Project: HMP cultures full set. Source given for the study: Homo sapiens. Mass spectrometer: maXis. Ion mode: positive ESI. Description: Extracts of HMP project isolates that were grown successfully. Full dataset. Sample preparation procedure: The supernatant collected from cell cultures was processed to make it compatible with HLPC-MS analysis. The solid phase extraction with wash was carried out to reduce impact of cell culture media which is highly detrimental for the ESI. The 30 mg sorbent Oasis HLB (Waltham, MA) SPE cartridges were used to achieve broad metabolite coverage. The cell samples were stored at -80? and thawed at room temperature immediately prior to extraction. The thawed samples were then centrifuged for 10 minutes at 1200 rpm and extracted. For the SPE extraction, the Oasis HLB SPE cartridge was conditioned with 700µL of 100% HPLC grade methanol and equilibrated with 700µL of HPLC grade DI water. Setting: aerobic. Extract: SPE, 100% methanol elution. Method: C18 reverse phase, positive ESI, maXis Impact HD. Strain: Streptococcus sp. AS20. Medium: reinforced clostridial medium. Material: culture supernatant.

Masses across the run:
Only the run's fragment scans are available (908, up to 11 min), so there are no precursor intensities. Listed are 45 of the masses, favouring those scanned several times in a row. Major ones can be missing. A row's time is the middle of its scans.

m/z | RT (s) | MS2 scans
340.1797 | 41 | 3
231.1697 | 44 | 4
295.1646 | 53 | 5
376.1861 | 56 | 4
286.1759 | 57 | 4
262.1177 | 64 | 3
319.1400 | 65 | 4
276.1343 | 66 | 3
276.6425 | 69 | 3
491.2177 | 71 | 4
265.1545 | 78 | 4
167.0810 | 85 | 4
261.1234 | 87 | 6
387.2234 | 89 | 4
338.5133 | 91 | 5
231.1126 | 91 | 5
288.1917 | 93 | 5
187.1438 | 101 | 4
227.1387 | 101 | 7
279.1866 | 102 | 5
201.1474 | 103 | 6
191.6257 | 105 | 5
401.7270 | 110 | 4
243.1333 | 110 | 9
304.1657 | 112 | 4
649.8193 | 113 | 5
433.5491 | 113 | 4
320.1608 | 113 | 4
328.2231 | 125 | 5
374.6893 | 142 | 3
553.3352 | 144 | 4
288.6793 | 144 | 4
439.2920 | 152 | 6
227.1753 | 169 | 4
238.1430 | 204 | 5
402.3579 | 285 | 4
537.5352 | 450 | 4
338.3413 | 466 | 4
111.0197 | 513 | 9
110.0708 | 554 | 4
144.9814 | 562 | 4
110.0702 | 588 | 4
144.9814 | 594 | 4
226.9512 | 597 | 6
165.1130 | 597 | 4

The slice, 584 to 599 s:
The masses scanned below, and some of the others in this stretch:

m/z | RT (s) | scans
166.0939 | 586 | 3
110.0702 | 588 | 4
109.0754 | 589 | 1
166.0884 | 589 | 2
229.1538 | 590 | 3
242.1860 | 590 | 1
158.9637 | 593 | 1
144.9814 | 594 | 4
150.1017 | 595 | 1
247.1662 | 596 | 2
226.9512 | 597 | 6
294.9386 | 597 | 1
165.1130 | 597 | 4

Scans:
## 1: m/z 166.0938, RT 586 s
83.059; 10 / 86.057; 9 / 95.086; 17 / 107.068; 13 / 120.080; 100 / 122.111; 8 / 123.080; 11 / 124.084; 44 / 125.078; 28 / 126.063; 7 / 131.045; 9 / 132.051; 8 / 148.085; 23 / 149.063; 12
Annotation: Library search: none. Formula: undetermined.

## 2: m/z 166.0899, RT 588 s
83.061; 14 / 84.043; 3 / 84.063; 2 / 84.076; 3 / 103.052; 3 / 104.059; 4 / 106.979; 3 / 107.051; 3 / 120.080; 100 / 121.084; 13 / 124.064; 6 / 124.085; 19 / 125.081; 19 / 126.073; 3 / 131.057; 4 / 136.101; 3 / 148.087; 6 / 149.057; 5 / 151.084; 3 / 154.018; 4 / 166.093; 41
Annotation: Ion formula probably C6H16NO2S+. A better scan would help confirm this. Much of the strong signal is not assigned to this ion.

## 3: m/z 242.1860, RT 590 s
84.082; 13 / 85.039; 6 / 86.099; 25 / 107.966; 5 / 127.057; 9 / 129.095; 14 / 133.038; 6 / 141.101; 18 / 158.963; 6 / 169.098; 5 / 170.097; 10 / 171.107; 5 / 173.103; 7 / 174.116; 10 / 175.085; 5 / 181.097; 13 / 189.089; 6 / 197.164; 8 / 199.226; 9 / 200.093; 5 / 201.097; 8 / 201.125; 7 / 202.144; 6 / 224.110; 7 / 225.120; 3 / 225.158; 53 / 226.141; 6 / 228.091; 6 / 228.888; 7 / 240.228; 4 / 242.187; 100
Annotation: Likely formula C12H23N3O2 ([M+H]+, ion C12H24N3O2+).

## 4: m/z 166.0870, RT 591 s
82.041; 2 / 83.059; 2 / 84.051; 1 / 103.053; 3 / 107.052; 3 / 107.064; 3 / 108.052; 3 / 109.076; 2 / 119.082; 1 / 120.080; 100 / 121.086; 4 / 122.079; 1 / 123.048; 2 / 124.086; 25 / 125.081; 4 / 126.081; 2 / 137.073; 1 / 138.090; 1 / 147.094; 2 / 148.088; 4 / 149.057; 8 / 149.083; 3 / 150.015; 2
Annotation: Likely Phenylalanine, NC(Cc1ccccc1)C(=O)O (C9H11NO2, [M+H]+). A better scan would help confirm this.
Possible structures for C9H11NO2 [M+H]+ (probability):
  Phenylalanine, NC(Cc1ccccc1)C(=O)O 78%
  none of these 22%

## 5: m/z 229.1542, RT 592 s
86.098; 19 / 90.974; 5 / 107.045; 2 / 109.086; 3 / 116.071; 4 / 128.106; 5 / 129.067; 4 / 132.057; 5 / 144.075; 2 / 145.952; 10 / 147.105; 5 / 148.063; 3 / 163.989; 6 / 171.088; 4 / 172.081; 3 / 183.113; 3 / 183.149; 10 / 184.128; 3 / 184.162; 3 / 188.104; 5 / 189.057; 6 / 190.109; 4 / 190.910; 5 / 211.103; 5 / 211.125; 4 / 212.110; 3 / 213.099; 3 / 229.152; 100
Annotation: Ion formula probably C11H21N2O3+. Another ion of the same compound would help confirm this.

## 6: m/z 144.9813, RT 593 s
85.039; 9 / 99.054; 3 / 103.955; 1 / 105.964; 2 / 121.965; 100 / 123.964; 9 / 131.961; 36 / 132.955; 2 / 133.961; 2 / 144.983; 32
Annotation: Likely inorganic or metal-containing ion.

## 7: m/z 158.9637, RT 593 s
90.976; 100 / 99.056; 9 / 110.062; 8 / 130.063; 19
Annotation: Likely salt cluster ion. A better scan would help confirm this.

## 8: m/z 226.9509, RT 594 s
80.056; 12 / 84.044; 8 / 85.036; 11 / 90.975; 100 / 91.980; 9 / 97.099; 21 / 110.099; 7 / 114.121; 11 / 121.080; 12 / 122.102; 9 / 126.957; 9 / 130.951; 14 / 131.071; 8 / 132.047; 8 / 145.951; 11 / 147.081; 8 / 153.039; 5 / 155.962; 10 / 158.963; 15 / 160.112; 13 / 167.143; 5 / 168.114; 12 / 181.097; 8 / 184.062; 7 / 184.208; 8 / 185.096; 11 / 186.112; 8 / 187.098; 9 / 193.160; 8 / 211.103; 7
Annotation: Ion formula probably C5H7O4S3+. A better scan would help confirm this. Much of the strong signal is not assigned to this ion.

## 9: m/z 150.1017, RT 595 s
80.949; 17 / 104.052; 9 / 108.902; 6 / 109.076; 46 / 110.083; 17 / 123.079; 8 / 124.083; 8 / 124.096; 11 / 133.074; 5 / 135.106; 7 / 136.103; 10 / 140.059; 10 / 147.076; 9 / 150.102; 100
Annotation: Ion formula C8H12N3+; adduct and structure open. A better scan would help confirm this.

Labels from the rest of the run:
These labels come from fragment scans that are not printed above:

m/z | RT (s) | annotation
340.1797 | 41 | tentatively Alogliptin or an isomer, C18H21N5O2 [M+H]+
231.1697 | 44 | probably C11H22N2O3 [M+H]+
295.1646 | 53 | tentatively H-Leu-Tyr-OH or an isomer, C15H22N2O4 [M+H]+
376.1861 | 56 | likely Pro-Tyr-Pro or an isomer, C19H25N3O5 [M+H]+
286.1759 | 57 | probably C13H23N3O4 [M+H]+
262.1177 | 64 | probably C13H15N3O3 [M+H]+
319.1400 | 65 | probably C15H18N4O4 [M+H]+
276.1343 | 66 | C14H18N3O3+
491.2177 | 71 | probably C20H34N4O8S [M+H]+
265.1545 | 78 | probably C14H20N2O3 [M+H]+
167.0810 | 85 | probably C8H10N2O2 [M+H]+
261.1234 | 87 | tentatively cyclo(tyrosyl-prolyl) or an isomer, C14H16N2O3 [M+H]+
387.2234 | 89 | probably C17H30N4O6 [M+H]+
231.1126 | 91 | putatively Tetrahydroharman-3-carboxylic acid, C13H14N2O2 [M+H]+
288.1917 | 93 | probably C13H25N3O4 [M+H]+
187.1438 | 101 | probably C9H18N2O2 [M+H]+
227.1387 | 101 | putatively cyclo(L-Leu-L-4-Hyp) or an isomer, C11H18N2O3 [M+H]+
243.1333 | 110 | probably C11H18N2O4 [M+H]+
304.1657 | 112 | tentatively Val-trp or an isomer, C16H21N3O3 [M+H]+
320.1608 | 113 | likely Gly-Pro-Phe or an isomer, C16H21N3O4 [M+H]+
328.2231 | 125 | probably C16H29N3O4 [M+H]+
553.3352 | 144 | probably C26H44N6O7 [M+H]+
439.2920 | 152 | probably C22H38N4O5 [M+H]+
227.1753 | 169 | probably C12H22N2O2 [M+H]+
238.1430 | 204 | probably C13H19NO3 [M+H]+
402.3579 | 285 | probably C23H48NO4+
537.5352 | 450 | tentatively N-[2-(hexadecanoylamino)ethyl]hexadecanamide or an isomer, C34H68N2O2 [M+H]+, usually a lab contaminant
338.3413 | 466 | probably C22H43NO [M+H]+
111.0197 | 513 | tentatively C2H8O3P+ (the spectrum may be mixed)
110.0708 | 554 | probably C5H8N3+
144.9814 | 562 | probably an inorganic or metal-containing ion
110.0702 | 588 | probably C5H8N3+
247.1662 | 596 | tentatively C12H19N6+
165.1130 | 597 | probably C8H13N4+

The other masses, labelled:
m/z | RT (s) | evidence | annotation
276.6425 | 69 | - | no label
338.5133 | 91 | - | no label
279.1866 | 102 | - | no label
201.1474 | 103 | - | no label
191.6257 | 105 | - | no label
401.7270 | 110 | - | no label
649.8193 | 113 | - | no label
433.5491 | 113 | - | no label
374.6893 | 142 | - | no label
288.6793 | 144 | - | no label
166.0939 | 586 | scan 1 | no label
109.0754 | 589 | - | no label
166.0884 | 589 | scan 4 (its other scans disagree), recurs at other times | likely Phenylalanine, C9H11NO2 [M+H]+ (perhaps background, or a peak's tail)
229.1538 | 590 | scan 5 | tentatively C11H21N2O3+
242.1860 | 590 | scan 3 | probably C12H23N3O2 [M+H]+
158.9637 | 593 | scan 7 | probably a salt cluster ion
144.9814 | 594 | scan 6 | probably an inorganic or metal-containing ion
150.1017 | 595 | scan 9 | probably C8H12N3+
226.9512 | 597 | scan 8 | tentatively C5H7O4S3+ (the spectrum may be mixed)
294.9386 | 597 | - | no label